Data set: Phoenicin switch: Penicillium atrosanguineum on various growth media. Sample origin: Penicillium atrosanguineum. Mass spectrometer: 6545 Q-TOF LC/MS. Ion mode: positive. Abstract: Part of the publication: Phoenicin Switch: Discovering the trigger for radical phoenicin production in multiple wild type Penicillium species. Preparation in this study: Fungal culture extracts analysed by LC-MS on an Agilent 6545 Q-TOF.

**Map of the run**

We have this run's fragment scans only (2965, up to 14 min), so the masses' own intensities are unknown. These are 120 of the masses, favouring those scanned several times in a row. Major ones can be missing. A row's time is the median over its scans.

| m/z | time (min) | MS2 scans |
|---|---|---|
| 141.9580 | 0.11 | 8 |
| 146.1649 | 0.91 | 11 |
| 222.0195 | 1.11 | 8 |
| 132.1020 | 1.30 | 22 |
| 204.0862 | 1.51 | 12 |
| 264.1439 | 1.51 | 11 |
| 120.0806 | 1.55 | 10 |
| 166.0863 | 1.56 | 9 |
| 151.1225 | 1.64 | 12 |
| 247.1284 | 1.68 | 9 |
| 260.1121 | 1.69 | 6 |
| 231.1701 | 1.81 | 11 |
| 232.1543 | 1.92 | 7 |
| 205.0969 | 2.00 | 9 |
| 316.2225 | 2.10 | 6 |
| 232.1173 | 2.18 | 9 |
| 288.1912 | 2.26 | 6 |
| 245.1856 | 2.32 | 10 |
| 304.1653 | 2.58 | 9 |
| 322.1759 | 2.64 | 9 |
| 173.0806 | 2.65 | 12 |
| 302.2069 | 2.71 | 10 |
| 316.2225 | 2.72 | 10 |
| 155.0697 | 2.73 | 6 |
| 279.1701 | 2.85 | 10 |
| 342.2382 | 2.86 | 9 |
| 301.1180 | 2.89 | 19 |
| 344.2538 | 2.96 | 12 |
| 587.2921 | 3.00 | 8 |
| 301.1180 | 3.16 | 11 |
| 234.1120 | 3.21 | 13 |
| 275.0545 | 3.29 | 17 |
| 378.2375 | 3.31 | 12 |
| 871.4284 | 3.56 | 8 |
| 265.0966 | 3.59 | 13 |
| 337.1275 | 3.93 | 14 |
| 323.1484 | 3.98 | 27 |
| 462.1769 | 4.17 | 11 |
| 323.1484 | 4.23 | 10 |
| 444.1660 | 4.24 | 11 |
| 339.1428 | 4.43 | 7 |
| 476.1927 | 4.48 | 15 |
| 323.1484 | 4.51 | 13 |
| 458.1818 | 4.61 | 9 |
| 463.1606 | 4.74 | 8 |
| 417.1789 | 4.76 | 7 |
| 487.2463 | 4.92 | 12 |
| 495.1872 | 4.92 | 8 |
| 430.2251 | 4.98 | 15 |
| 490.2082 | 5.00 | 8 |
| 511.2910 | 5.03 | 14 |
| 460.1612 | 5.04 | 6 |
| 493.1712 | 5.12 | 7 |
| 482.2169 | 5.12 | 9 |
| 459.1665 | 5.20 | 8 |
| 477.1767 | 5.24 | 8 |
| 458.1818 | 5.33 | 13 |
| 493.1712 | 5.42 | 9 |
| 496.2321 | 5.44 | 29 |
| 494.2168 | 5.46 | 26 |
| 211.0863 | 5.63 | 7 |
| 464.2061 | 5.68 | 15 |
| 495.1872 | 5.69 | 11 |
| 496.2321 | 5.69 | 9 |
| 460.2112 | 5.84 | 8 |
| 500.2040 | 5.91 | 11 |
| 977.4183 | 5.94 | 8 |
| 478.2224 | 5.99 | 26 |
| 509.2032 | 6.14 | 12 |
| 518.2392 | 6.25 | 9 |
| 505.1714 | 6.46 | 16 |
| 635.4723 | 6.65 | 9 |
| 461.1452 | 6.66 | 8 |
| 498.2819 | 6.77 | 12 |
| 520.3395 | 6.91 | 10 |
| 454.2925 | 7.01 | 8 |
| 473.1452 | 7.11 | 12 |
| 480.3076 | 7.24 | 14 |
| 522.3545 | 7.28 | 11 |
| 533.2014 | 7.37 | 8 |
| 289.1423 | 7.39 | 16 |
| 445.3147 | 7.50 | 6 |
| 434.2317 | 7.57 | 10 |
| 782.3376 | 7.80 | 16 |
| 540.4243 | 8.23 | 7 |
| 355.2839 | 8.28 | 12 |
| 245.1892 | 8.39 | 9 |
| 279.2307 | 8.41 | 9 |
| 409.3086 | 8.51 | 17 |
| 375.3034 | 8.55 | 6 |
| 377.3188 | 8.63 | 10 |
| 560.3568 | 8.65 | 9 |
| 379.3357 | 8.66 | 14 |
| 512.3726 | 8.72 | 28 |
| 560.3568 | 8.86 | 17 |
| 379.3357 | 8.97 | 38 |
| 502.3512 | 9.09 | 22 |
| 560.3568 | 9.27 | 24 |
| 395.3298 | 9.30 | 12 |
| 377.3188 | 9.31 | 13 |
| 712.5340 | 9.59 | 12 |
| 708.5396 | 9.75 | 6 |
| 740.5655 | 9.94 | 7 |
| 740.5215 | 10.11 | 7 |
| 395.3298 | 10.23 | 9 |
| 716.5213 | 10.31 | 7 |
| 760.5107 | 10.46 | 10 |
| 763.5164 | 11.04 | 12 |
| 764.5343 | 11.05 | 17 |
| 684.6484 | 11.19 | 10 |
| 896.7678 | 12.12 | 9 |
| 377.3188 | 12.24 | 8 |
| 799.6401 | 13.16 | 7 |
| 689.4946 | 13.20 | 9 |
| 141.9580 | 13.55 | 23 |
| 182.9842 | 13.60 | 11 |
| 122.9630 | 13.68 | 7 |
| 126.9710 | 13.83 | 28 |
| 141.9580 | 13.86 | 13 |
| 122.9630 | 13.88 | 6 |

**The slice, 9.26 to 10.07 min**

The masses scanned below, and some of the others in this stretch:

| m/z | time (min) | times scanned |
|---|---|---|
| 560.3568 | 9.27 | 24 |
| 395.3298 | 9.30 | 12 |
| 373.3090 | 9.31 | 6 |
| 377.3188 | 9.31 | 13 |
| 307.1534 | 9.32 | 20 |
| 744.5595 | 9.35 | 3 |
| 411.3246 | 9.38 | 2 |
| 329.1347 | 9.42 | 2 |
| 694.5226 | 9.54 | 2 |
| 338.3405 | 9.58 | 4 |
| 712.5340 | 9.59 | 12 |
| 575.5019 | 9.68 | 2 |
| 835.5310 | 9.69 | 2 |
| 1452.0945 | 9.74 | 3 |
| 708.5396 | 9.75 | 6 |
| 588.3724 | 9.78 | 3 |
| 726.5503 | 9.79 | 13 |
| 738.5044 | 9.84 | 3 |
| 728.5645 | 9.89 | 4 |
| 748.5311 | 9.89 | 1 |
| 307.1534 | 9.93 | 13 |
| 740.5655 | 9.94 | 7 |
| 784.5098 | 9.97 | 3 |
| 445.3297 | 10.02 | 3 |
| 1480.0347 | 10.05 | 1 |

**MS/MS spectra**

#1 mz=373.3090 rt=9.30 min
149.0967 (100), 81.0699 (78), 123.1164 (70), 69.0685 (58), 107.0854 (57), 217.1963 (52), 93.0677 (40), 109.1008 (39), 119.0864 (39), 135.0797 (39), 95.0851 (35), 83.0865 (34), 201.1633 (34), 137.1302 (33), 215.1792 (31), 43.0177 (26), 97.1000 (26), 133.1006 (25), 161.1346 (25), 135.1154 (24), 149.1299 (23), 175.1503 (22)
The ion is C25H41O2+.
Peak formulas, by exact mass:
  m/z 215.1792 C16H23+ loss of C9H18O2
  m/z 201.1633 C15H21+ loss of C10H20O2
  m/z 149.0967 C10H13O+
  m/z 135.0797 C9H11O+
  m/z 133.1006 C10H13+
  m/z 123.1164 C9H15+
  m/z 109.1008 C8H13+
  m/z 107.0854 C8H11+
  m/z 95.0851 C7H11+
  m/z 81.0699 C6H9+
  m/z 43.0177 C2H3O+

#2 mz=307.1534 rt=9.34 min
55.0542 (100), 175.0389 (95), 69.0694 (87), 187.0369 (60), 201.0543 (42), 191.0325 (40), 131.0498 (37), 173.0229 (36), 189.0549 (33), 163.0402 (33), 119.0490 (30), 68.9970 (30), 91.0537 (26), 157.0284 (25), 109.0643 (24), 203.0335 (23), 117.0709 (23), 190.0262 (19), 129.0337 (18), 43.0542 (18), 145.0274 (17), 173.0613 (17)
C17H23O5+; most likely C17H22O5 as [M+H]+. No structure assigned.
Peak formulas, by exact mass:
  m/z 190.0262 C10H6O4+•
  m/z 189.0549 C11H9O3+ loss of C6H14O2
  m/z 175.0389 C10H7O3+ loss of C7H16O2
  m/z 145.0274 C9H5O2+ loss of C8H18O3
  m/z 131.0498 C9H7O+ loss of C8H16O4
  m/z 129.0337 C9H5O+ loss of C8H18O4
  m/z 119.0490 C8H7O+ loss of C9H16O4
  m/z 109.0643 C7H9O+ loss of C10H14O4
  m/z 91.0537 C7H7+
  m/z 69.0694 C5H9+
  m/z 68.9970 C3HO2+
  m/z 55.0542 C4H7+
  m/z 43.0542 C3H7+
Structure candidates for C17H22O5 [M+H]+, most likely first:
  CCCCCCCC1CC2=CC(=O)C(C(=O)O)=C(O)C2=CO1: 0.15
  other: 0.85

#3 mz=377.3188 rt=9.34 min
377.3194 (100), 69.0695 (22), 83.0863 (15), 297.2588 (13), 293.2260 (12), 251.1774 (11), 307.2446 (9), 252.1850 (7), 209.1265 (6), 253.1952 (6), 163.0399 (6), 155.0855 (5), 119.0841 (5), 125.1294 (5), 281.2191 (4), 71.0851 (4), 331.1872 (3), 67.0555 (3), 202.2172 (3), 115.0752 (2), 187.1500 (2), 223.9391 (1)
Best ion formula, uncertain: C28H41+.

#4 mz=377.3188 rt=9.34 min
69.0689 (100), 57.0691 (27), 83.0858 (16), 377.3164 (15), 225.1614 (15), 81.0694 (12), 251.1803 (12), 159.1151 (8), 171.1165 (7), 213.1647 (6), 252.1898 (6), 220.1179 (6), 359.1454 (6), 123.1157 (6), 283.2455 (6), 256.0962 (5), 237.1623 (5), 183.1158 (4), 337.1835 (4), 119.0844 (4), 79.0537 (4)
The ion is C28H41+. Class: Steroids and steroid derivatives. This scan alone may not settle the call.
Peak formulas, by exact mass:
  m/z 377.3164 C28H41+ precursor
  m/z 237.1623 C18H21+ loss of C10H20
  m/z 183.1158 C14H15+ loss of C14H26
  m/z 171.1165 C13H15+
  m/z 123.1157 C9H15+
  m/z 119.0844 C9H11+
  m/z 83.0858 C6H11+
  m/z 81.0694 C6H9+
  m/z 69.0689 C5H9+
  m/z 57.0691 C4H9+

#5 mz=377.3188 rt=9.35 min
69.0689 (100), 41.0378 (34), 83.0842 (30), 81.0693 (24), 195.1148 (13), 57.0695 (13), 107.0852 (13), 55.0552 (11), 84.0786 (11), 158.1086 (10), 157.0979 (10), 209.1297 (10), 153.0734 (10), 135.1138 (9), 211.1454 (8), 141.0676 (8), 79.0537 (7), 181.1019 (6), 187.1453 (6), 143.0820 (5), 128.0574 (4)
The ion is C28H41+. Class: Steroids and steroid derivatives. This scan alone may not settle the call.
Peak formulas, by exact mass:
  m/z 158.1086 C12H14+•
  m/z 107.0852 C8H11+
  m/z 81.0693 C6H9+
  m/z 79.0537 C6H7+
  m/z 69.0689 C5H9+
  m/z 57.0695 C4H9+
  m/z 41.0378 C3H5+
Structure candidates for C28H44O2 [M+H-2H2O]+, most likely first:
  CC(C)C(C)C=CC(C)C1CC=C2C3=C(CCC21C)C1(C)CCC(O)CC1(O)CC3 (in silico): 0.05
  5,6-Epoxyergosterol, CC(C)C(C)C=CC(C)C1CCC2C3=CC4OC45CC(O)CCC5(C)C3CCC21C: 0.04
  CC1=C(C=CC2=CCCC3(C)C2CCC3C(C)C=CC(C)C(C)C)CC(O)CC1O: 0.04
  other: 0.87

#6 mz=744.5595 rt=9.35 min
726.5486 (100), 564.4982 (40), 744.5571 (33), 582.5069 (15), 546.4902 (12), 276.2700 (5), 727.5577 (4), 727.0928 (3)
Tentatively the lipid HexCer 35:2;O4 (C41H77NO10, [M+H]+). This scan alone may not settle the call.
Peak formulas, by exact mass:
  m/z 744.5571 C41H78NO10+ precursor
  m/z 726.5486 C41H76NO9+ loss of H2O
  m/z 582.5069 C35H68NO5+ loss of C6H10O5
  m/z 564.4982 C35H66NO4+ loss of C6H12O6

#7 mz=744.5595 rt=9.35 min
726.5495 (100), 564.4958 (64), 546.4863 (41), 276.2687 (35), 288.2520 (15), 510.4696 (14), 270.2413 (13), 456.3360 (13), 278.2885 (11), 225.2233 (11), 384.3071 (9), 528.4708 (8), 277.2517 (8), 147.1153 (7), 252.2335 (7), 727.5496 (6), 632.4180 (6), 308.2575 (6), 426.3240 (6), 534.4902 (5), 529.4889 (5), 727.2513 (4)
Tentatively the lipid HexCer 35:2;O4 (C41H77NO10, [M+H]+).
Peak formulas, by exact mass:
  m/z 726.5495 C41H76NO9+ loss of H2O
  m/z 564.4958 C35H66NO4+ loss of C6H12O6
  m/z 546.4863 C35H64NO3+ loss of C6H14O7
  m/z 308.2575 C19H34NO2+
  m/z 288.2520 C16H34NO3+
  m/z 277.2517 C19H33O+
  m/z 276.2687 C19H34N+
  m/z 270.2413 C16H32NO2+

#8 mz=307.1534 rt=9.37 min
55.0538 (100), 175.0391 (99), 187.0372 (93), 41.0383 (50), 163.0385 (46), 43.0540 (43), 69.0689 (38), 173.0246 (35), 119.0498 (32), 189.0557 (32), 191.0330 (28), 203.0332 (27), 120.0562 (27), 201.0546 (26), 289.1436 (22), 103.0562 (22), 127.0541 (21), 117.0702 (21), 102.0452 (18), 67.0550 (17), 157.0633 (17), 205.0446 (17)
C17H23O5+; most likely C17H22O5 as [M+H]+. No structure assigned.
Peak formulas, by exact mass:
  m/z 289.1436 C17H21O4+ loss of H2O
  m/z 191.0330 C10H7O4+ loss of C7H16O
  m/z 175.0391 C10H7O3+ loss of C7H16O2
  m/z 163.0385 C9H7O3+ loss of C8H16O2
  m/z 127.0541 C10H7+ loss of C7H16O5
  m/z 120.0562 C8H8O+•
  m/z 119.0498 C8H7O+ loss of C9H16O4
  m/z 117.0702 C9H9+ loss of C8H14O5
  m/z 69.0689 C5H9+
  m/z 67.0550 C5H7+
  m/z 55.0538 C4H7+
  m/z 43.0540 C3H7+
  m/z 41.0383 C3H5+
Structure candidates for C17H22O5 [M+H]+, most likely first:
  CCCCCCCC1CC2=CC(=O)C(C(=O)O)=C(O)C2=CO1: 0.15
  other: 0.85

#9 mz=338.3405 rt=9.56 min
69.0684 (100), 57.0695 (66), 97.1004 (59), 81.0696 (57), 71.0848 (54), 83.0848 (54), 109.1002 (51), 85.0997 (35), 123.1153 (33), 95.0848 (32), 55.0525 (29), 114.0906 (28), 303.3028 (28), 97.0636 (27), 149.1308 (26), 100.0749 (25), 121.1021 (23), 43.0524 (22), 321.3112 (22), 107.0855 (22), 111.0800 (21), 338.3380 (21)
Tentatively the lipid FA 22:1 amide (C22H43NO, [M+H]+).
Peak formulas, by exact mass:
  m/z 338.3380 C22H44NO+ precursor
  m/z 303.3028 C22H39+ loss of H2O + NH3
  m/z 114.0906 C6H12NO+
  m/z 111.0800 C7H11O+
  m/z 109.1002 C8H13+
  m/z 107.0855 C8H11+
  m/z 100.0749 C5H10NO+
  m/z 97.1004 C7H13+
  m/z 95.0848 C7H11+
  m/z 83.0848 C6H11+
  m/z 81.0696 C6H9+
  m/z 71.0848 C5H11+
  m/z 57.0695 C4H9+

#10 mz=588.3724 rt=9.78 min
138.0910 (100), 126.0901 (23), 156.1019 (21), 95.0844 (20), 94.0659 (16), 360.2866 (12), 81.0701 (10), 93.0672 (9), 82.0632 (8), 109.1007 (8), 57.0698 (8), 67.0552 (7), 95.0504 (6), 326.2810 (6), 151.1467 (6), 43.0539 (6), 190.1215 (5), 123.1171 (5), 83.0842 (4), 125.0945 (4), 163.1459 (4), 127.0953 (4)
C30H54NO10+; most likely C30H53NO10 as [M+H]+. No structure assigned. This scan alone may not settle the call.
Peak formulas, by exact mass:
  m/z 190.1215 C12H16NO+
  m/z 156.1019 C8H14NO2+
  m/z 138.0910 C8H12NO+
  m/z 123.1171 C9H15+
  m/z 109.1007 C8H13+
  m/z 94.0659 C6H8N+
  m/z 81.0701 C6H9+
  m/z 57.0698 C4H9+
  m/z 43.0539 C3H7+

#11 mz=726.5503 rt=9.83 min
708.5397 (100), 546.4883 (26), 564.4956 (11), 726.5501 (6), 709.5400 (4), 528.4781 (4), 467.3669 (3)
Probably HexCer 35:3;O3, C41H75NO9, as [M+H]+.
Peak formulas, by exact mass:
  m/z 726.5501 C41H76NO9+ precursor
  m/z 708.5397 C41H74NO8+ loss of H2O
  m/z 564.4956 C35H66NO4+ loss of C6H10O5
  m/z 546.4883 C35H64NO3+ loss of C6H12O6
  m/z 528.4781 C35H62NO2+ loss of C6H14O7

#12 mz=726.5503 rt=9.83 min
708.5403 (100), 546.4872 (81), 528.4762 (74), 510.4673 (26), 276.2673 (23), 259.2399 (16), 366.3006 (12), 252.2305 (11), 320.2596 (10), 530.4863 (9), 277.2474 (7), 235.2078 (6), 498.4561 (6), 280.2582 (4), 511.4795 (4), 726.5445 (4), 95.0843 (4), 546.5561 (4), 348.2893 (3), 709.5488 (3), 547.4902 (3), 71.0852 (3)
Probably HexCer 35:3;O3, C41H75NO9, as [M+H]+.
Peak formulas, by exact mass:
  m/z 726.5445 C41H76NO9+ precursor
  m/z 708.5403 C41H74NO8+ loss of H2O
  m/z 546.4872 C35H64NO3+ loss of C6H12O6
  m/z 528.4762 C35H62NO2+ loss of C6H14O7
  m/z 366.3006 C22H40NO3+
  m/z 276.2673 C19H34N+

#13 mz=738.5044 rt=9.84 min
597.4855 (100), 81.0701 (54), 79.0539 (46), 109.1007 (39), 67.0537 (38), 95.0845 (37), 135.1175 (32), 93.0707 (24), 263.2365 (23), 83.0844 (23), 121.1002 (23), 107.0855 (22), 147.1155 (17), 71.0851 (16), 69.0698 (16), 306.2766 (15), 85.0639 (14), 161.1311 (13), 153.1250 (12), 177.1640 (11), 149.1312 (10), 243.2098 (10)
Fragments are those of a phosphatidylethanolamine. Mass fits PE 36:5, C41H72NO8P, as [M+H]+.
Peak formulas, by exact mass:
  m/z 263.2365 C18H31O+
  m/z 243.2098 C18H27+
  m/z 177.1640 C13H21+
  m/z 135.1175 C10H15+
  m/z 121.1002 C9H13+
  m/z 109.1007 C8H13+
  m/z 107.0855 C8H11+
  m/z 95.0845 C7H11+
  m/z 93.0707 C7H9+
  m/z 85.0639 C5H9O+
  m/z 83.0844 C6H11+
  m/z 81.0701 C6H9+
  m/z 79.0539 C6H7+
  m/z 71.0851 C5H11+
  m/z 69.0698 C5H9+
  m/z 67.0537 C5H7+

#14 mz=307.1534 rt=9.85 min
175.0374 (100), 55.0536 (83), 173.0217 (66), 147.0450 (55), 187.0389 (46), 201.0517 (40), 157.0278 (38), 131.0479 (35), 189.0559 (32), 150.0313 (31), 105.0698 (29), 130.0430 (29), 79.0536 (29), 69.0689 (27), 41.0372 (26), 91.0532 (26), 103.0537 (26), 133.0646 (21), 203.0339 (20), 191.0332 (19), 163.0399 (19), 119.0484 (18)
The ion is C17H23O5+. This scan alone may not settle the call.

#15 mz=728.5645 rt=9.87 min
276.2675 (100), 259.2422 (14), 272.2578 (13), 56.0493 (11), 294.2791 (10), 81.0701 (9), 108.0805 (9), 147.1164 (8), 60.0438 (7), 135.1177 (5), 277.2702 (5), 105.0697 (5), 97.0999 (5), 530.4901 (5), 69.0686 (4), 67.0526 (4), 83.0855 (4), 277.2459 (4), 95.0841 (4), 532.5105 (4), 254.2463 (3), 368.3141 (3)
Lipid HexCer 35:2;O3 (C41H77NO9, [M+H]+); chains and positions are not fixed.
Peak formulas, by exact mass:
  m/z 294.2791 C19H36NO+
  m/z 276.2675 C19H34N+
  m/z 272.2578 C16H34NO2+
  m/z 259.2422 C19H31+
  m/z 147.1164 C11H15+
  m/z 108.0805 C7H10N+
  m/z 105.0697 C8H9+
  m/z 83.0855 C6H11+
  m/z 81.0701 C6H9+
  m/z 60.0438 C2H6NO+
  m/z 56.0493 C3H6N+

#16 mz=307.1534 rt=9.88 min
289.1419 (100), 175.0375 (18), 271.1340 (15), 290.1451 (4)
C17H23O5+; most likely C17H22O5 as [M+H]+. No structure assigned. This scan alone may not settle the call.
Peak formulas, by exact mass:
  m/z 289.1419 C17H21O4+ loss of H2O
Structure candidates for C17H22O5 [M+H]+, most likely first:
  5-Oxolasiodiplodin, COc1cc(O)cc2c1C(=O)OC(C)CC(=O)CCCCC2: 0.22
  other: 0.78

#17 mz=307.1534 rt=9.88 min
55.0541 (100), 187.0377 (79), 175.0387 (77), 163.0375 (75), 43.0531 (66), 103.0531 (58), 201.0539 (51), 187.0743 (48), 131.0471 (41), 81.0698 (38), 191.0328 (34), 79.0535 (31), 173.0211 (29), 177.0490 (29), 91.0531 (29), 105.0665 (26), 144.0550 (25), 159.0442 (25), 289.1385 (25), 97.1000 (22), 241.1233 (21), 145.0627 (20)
The ion is C17H23O5+. This scan alone may not settle the call.

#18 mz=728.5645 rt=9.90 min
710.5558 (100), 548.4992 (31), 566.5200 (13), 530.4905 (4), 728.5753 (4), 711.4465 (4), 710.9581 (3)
Probably HexCer 35:2;O3, C41H77NO9, as [M+H]+. This scan alone may not settle the call.
Peak formulas, by exact mass:
  m/z 710.5558 C41H76NO8+ loss of H2O
  m/z 530.4905 C35H64NO2+ loss of C6H14O7

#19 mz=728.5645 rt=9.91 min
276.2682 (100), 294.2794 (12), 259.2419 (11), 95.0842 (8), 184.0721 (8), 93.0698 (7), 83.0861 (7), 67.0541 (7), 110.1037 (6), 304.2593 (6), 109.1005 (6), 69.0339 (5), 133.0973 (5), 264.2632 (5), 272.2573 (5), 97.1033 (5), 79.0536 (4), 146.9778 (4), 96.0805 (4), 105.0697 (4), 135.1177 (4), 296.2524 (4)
Probably HexCer 35:2;O3, C41H77NO9, as [M+H]+.
Peak formulas, by exact mass:
  m/z 294.2794 C19H36NO+
  m/z 276.2682 C19H34N+
  m/z 272.2573 C16H34NO2+
  m/z 259.2419 C19H31+
  m/z 109.1005 C8H13+
  m/z 93.0698 C7H9+
  m/z 83.0861 C6H11+
  m/z 79.0536 C6H7+
  m/z 69.0339 C4H5O+
  m/z 67.0541 C5H7+

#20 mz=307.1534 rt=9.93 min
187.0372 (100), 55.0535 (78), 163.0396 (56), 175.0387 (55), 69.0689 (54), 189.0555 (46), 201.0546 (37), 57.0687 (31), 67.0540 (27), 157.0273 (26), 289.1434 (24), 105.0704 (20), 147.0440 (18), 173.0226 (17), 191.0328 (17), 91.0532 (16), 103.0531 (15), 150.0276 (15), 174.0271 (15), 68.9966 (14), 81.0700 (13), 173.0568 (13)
The ion is C17H23O5+. This scan alone may not settle the call.
Peak formulas, by exact mass:
  m/z 289.1434 C17H21O4+ loss of H2O
  m/z 191.0328 C10H7O4+ loss of C7H16O
  m/z 175.0387 C10H7O3+ loss of C7H16O2
  m/z 163.0396 C9H7O3+ loss of C8H16O2
  m/z 147.0440 C9H7O2+ loss of C8H16O3
  m/z 105.0704 C8H9+
  m/z 91.0532 C7H7+
  m/z 81.0700 C6H9+
  m/z 69.0689 C5H9+
  m/z 68.9966 C3HO2+
  m/z 67.0540 C5H7+
  m/z 55.0535 C4H7+

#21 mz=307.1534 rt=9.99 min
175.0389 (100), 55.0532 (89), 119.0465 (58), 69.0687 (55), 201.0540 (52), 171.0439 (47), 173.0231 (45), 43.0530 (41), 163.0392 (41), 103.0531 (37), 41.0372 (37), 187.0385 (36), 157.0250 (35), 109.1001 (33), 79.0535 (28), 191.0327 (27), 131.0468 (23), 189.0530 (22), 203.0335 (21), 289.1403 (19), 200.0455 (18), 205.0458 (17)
The ion is C17H23O5+.

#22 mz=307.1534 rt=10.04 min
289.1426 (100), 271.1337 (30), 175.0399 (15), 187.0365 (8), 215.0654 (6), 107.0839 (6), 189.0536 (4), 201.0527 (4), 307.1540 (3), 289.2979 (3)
The ion is C17H23O5+. This scan alone may not settle the call.
Peak formulas, by exact mass:
  m/z 307.1540 C17H23O5+ precursor
  m/z 289.1426 C17H21O4+ loss of H2O
  m/z 271.1337 C17H19O3+ loss of 2 H2O
  m/z 189.0536 C11H9O3+ loss of C6H14O2

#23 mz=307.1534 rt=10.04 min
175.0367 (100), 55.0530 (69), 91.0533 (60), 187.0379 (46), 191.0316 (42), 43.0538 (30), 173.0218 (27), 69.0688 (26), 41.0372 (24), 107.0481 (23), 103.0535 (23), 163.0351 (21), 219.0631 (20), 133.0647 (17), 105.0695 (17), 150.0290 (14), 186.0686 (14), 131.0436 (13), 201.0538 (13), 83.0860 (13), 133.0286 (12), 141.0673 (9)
The ion is C17H23O5+. This scan alone may not settle the call.

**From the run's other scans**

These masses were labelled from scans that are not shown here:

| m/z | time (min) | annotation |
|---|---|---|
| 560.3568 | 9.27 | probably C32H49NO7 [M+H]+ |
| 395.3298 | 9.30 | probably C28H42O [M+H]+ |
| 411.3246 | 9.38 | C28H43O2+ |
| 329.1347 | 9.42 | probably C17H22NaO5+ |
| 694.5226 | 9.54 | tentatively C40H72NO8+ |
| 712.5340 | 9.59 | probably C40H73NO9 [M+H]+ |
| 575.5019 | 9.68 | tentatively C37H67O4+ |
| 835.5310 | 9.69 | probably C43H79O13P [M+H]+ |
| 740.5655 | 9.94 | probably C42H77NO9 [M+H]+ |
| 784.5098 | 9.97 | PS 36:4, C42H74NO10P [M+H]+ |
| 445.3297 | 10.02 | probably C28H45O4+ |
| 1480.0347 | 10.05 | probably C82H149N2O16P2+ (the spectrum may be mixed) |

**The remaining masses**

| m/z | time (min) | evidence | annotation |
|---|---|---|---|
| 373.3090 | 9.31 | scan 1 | C25H41O2+ |
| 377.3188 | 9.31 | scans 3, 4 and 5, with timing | probably [M+H-H2O]+ of the molecule that gives 395.3298 (C28H42O) |
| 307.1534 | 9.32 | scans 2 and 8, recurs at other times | probably C17H22O5 [M+H]+ (perhaps background, or a peak's tail) |
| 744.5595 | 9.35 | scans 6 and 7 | tentatively HexCer 35:2;O4, C41H77NO10 [M+H]+ |
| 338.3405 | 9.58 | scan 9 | tentatively FA 22:1 amide, C22H43NO [M+H]+, usually a lab contaminant |
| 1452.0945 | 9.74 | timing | probably [2M+H]+ of the molecule that gives 726.5503 (likely HexCer 35:3;O3) |
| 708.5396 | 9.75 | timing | probably [M+H-H2O]+ of the molecule that gives 726.5503 (likely HexCer 35:3;O3) |
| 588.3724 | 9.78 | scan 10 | probably C30H53NO10 [M+H]+ |
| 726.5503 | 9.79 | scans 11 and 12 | likely HexCer 35:3;O3, C41H75NO9 [M+H]+ |
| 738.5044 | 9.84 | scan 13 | PE 36:5, C41H72NO8P [M+H]+ |
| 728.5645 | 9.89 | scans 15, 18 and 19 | HexCer 35:2;O3, C41H77NO9 [M+H]+ |
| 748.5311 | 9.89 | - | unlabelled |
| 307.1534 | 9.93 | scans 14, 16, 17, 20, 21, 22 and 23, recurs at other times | probably C17H22O5 [M+H]+ (perhaps background, or a peak's tail) |

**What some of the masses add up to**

- At 9.30 min, 2 masses probably come from one molecule, C28H42O: 395.3298 [M+H]+ and 377.3188 [M+H-H2O]+.
- At 9.79 min, 3 masses probably come from one molecule, likely HexCer 35:3;O3 (C41H75NO9): 726.5503 [M+H]+, 708.5396 [M+H-H2O]+ and 1452.0945 [2M+H]+.